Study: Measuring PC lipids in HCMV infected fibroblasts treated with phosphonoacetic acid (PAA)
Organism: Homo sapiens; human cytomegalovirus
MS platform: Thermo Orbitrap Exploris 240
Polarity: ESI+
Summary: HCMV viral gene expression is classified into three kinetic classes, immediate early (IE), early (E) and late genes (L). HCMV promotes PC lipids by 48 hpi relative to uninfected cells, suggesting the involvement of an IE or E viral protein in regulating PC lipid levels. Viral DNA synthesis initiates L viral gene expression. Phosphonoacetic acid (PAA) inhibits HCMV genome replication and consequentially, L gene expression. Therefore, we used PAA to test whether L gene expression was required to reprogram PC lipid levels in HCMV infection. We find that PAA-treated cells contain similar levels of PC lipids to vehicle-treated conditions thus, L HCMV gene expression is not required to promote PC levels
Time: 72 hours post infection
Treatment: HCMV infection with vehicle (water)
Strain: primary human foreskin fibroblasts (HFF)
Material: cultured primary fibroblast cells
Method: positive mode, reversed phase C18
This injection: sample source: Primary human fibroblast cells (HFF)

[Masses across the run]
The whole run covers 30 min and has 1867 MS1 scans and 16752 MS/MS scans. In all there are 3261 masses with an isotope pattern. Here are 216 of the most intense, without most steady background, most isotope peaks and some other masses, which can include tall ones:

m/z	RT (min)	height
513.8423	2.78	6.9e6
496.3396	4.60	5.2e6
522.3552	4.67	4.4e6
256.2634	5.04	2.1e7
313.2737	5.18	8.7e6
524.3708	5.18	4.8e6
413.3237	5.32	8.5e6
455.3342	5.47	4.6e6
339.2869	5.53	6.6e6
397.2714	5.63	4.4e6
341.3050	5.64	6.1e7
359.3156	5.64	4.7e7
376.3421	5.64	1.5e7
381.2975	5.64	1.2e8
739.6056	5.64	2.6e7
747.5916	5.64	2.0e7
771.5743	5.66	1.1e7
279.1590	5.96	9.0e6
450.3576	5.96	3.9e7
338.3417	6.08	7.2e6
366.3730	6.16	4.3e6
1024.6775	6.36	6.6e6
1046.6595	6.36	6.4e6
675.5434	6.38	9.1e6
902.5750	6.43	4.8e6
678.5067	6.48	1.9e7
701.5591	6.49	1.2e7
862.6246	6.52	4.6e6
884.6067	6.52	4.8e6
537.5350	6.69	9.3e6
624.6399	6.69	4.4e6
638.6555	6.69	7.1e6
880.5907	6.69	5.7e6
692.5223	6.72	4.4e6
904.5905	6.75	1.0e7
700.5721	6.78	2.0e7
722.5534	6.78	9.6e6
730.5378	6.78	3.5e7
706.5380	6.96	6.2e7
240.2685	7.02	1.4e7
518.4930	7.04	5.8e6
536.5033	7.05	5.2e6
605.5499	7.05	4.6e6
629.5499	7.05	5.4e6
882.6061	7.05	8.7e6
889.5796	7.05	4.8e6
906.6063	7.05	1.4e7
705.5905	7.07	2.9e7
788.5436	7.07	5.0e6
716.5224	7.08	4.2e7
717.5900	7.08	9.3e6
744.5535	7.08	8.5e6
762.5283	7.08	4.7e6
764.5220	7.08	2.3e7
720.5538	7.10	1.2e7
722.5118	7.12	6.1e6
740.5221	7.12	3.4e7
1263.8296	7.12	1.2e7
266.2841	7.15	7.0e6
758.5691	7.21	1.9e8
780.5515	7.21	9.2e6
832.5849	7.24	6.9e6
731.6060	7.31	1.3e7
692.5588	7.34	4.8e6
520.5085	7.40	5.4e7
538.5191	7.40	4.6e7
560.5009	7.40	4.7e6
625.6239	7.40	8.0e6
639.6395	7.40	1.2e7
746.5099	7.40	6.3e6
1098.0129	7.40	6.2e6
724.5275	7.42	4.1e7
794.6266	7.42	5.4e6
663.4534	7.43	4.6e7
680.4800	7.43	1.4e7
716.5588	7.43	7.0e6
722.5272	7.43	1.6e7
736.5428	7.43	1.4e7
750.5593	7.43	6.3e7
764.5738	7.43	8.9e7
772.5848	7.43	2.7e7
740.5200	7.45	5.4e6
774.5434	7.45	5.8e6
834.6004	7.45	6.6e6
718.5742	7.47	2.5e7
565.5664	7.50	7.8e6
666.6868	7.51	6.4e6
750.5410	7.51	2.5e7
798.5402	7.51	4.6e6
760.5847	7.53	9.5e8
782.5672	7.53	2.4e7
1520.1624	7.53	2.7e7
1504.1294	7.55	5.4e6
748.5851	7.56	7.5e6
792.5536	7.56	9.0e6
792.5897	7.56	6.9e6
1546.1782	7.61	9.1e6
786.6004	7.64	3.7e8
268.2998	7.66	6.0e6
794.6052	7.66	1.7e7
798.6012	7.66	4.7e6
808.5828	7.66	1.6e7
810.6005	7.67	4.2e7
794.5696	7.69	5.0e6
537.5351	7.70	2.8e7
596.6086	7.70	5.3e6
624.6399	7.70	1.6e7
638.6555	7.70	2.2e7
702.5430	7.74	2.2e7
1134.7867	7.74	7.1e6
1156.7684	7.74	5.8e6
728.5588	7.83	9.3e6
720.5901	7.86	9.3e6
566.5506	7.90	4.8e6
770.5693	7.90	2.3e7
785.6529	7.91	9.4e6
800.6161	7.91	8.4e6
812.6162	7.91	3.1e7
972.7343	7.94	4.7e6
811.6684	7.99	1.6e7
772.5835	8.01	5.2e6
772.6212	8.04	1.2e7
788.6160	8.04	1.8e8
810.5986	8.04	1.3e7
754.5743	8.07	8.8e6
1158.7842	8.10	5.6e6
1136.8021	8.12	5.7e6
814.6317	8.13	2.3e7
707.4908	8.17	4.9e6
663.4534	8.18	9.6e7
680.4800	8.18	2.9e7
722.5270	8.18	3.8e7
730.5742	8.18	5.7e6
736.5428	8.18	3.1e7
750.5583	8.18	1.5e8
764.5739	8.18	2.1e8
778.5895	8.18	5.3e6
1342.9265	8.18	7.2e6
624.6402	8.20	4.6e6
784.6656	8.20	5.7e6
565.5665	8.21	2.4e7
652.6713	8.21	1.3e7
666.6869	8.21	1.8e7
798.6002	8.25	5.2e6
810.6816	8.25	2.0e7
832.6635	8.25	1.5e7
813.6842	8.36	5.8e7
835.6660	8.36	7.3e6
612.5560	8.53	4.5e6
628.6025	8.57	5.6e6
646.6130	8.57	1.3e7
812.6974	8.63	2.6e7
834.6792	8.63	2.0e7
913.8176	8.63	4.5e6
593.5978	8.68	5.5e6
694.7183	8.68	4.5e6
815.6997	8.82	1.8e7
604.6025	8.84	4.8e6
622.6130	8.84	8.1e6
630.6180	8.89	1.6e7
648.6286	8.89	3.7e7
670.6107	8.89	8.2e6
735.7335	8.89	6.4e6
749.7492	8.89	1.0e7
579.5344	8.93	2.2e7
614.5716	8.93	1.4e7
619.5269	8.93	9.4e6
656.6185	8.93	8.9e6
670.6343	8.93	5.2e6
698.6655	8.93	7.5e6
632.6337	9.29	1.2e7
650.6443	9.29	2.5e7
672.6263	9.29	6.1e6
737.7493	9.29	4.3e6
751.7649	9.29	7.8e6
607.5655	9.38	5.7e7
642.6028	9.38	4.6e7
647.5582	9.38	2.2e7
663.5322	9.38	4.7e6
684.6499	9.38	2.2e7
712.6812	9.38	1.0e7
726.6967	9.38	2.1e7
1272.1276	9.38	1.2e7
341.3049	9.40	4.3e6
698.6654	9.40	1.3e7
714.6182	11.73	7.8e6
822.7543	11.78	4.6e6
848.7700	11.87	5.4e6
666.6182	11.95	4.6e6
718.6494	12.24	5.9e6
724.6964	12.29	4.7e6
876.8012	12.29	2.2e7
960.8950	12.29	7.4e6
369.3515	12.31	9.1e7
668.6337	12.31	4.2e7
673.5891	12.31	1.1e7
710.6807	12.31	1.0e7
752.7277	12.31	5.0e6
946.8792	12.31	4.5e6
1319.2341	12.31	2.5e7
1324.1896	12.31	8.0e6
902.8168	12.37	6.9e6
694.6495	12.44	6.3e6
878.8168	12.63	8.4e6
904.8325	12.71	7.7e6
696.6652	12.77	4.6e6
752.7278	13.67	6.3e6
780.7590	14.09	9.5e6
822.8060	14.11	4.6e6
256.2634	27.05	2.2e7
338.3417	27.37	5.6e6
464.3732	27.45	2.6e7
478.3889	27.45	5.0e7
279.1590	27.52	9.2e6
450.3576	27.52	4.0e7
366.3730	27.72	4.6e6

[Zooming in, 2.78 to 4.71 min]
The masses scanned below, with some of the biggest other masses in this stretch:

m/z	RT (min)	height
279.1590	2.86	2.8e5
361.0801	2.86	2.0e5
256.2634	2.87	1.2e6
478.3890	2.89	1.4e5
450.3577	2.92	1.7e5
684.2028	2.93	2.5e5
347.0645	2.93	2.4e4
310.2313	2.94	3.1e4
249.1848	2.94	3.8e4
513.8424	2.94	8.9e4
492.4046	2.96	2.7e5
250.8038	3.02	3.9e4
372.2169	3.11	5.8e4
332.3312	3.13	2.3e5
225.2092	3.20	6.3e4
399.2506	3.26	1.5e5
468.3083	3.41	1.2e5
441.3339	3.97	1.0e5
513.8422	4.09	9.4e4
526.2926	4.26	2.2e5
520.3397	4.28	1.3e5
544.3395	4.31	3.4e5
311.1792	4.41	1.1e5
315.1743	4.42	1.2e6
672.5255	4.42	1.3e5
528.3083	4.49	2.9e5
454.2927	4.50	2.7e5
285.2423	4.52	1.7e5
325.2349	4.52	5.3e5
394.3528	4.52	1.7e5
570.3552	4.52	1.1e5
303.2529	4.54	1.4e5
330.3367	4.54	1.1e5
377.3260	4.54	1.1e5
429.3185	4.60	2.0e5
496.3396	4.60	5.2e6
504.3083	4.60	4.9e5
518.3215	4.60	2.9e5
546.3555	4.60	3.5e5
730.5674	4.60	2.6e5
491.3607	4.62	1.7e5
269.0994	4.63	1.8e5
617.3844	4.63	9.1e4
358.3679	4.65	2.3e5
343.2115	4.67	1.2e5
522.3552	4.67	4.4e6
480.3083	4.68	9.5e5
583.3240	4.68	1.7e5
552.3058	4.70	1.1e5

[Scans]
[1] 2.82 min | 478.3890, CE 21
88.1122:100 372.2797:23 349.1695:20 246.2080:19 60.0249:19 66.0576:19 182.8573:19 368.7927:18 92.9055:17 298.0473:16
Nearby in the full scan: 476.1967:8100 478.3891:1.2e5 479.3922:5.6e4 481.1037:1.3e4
Tentative composition C29H52NO4+. Much of the strong signal is not assigned to this ion.

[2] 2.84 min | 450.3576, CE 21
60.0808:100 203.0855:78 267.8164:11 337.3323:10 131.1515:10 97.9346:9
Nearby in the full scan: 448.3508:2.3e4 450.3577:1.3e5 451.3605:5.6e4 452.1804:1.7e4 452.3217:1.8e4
Tentative composition C27H48NO4+. This scan alone may not settle the call. Confidence 0.73.
Assigned peaks:
- 60.0808 C3H10N+

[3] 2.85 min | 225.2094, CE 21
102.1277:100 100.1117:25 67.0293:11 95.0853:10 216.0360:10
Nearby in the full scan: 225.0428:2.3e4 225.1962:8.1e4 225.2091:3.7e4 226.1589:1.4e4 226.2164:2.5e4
Not annotated. The spectrum may be mixed.

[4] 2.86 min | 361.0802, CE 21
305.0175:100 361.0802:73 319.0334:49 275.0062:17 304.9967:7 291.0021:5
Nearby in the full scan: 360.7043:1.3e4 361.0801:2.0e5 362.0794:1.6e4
Likely metal adduct ion. Confidence 0.75.

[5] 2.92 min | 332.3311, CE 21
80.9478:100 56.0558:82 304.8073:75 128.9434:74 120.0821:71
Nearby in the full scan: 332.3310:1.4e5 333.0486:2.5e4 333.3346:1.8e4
Tentative composition C23H42N+. Much of the strong signal is not assigned to this ion.

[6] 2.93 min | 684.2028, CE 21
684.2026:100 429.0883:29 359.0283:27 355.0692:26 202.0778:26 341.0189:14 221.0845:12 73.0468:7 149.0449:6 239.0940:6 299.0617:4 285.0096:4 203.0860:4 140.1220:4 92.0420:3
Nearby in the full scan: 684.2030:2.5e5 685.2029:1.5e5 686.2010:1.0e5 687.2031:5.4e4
Likely siloxane background ion. Confidence 0.95.

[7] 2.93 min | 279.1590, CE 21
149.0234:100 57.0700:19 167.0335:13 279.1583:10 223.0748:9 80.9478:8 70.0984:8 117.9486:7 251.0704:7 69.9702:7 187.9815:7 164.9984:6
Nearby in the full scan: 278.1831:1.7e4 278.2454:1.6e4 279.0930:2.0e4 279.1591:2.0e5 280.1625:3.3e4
The ion is C16H23O4+. Confidence 0.92. Likely class: Benzene and substituted derivatives. This scan alone may not settle the call.
Ranked candidates for C16H22O4 [M+H]+:
- O=C1CCC2(CC1)OOC1(O2)C2CC3CC(C2)CC1C3 (0.06)
- Diisobutyl phthalate, CC(C)COC(=O)c1ccccc1C(=O)OCC(C)C (0.04)
- not listed (0.90)
Assigned peaks:
- 57.0700 C4H9+
- 149.0234 C8H5O3+
- 167.0335 C8H7O4+
- 279.1583 C16H23O4+ (precursor)

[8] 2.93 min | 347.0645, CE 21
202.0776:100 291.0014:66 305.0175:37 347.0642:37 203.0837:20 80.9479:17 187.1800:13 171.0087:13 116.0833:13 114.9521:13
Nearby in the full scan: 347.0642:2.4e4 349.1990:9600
Likely metal adduct ion. Confidence 0.51.

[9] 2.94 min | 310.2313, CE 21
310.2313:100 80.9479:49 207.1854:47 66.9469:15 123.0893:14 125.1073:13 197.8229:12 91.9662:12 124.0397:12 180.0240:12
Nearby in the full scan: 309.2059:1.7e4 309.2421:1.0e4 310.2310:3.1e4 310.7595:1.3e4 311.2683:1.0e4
No confident match or formula.

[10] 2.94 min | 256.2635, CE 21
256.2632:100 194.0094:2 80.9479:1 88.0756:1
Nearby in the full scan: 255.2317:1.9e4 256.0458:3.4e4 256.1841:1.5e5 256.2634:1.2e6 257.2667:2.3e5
The ion is C16H34NO+. This scan alone may not settle the call.

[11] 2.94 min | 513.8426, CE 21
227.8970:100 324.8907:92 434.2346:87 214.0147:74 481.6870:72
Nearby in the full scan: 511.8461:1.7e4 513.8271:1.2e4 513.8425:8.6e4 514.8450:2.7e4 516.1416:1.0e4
Likely inorganic or metal-containing ion. Confidence 0.65.

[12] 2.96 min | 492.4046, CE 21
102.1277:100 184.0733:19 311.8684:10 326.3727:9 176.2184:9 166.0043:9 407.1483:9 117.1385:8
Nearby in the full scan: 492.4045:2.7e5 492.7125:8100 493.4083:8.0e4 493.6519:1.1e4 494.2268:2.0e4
Tentative composition C30H54NO4+. This scan alone may not settle the call. Confidence 0.87.
Assigned peaks:
- 102.1277 C6H16N+

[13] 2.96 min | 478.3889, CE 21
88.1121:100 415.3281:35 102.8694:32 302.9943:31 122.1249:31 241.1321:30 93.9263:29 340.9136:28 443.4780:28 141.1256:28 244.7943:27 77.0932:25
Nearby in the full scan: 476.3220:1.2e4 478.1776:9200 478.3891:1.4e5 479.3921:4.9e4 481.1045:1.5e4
Tentative composition C29H52NO4+. Much of the strong signal is not assigned to this ion.

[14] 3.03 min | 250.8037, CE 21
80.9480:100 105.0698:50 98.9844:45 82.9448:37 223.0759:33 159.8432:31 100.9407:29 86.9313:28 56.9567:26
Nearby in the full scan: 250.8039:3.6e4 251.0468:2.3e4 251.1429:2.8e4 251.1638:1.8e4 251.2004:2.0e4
Likely inorganic or metal-containing ion. Confidence 0.80. The spectrum may be mixed.

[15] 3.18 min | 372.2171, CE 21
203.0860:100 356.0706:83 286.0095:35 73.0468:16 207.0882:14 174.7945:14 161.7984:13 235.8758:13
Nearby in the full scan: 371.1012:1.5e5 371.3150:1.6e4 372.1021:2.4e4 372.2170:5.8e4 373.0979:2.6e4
Tentative composition C22H30NO4+.

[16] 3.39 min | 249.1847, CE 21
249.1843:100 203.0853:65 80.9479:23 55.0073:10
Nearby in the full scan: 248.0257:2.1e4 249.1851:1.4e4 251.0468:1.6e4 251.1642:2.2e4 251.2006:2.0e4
Tentative composition C16H25O2+.

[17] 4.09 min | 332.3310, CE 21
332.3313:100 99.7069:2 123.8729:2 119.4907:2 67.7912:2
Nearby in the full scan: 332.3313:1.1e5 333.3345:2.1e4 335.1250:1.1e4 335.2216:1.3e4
Tentative composition C23H42N+. This scan alone may not settle the call.

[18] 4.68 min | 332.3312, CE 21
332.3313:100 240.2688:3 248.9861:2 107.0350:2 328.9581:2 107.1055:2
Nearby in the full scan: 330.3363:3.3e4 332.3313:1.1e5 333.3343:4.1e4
[M]+ of C23H42N; probably Benzyl-dimethyl-tetradecylammonium, CCCCCCCCCCCCCC[N+](C)(C)Cc1ccccc1 or a near isomer.

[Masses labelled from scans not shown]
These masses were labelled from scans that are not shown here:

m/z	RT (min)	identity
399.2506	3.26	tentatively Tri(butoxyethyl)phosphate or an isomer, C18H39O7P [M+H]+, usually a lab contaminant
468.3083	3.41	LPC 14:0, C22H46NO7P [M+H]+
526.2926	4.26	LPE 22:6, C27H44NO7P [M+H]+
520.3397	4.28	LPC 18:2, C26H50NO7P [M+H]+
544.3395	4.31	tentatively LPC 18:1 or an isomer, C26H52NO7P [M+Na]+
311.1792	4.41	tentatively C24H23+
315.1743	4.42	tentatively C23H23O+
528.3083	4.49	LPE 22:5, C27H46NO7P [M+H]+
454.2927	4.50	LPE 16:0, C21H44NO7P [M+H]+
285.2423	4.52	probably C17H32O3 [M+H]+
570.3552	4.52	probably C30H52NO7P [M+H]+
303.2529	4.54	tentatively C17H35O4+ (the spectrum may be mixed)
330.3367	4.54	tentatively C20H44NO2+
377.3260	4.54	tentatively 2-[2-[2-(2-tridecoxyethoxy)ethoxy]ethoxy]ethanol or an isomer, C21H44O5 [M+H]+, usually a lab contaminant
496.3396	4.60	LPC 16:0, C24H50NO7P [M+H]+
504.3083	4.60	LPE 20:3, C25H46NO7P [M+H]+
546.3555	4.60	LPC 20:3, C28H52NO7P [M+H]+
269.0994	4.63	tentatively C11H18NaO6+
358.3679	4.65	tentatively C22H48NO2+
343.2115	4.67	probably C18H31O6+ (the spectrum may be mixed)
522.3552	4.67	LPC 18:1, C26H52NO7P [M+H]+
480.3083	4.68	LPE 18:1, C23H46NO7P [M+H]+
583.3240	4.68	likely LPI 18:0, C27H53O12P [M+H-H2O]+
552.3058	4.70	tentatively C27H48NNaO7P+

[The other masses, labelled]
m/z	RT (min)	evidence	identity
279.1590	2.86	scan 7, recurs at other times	probably C16H23O4+ (perhaps background, or a peak's tail)
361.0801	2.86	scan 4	probably a metal adduct ion
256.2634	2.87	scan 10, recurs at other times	probably C16H34NO+ (perhaps background, or a peak's tail)
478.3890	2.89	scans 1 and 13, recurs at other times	tentatively C29H52NO4+ (the spectrum may be mixed) (perhaps background, or a peak's tail)
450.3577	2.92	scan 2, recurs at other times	tentatively C27H48NO4+ (perhaps background, or a peak's tail)
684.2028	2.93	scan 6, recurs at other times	probably a siloxane background ion (perhaps background, or a peak's tail)
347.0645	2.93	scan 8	probably a metal adduct ion
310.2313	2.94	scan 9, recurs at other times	unassigned (perhaps background, or a peak's tail)
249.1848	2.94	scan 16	tentatively C16H25O2+
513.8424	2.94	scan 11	probably an inorganic or metal-containing ion
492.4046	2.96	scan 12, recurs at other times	tentatively C30H54NO4+ (perhaps background, or a peak's tail)
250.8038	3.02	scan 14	probably an inorganic or metal-containing ion
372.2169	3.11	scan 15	tentatively C22H30NO4+
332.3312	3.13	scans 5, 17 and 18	likely Benzyl-dimethyl-tetradecylammonium or an isomer, C23H42N [M]+, usually a lab contaminant
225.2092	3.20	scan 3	unassigned
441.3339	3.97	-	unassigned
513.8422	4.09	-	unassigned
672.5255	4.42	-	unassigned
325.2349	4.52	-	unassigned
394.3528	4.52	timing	probably [M+NH4]+ of the molecule that gives 377.3260 (C21H44O5), usually a lab contaminant
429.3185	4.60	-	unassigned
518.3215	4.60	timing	probably [M+Na]+ of the molecule that gives 496.3396 (LPC 16:0)
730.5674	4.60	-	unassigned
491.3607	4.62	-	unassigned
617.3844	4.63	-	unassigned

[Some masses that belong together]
- At 4.54 min, 2 masses probably come from one molecule, tentatively 2-[2-[2-(2-tridecoxyethoxy)ethoxy]ethoxy]ethanol or an isomer (C21H44O5), usually a lab contaminant: 377.3260 [M+H]+ and 394.3528 [M+NH4]+.
- At 4.60 min, 2 masses probably come from one molecule, LPC 16:0 (C24H50NO7P): 496.3396 [M+H]+ and 518.3215 [M+Na]+.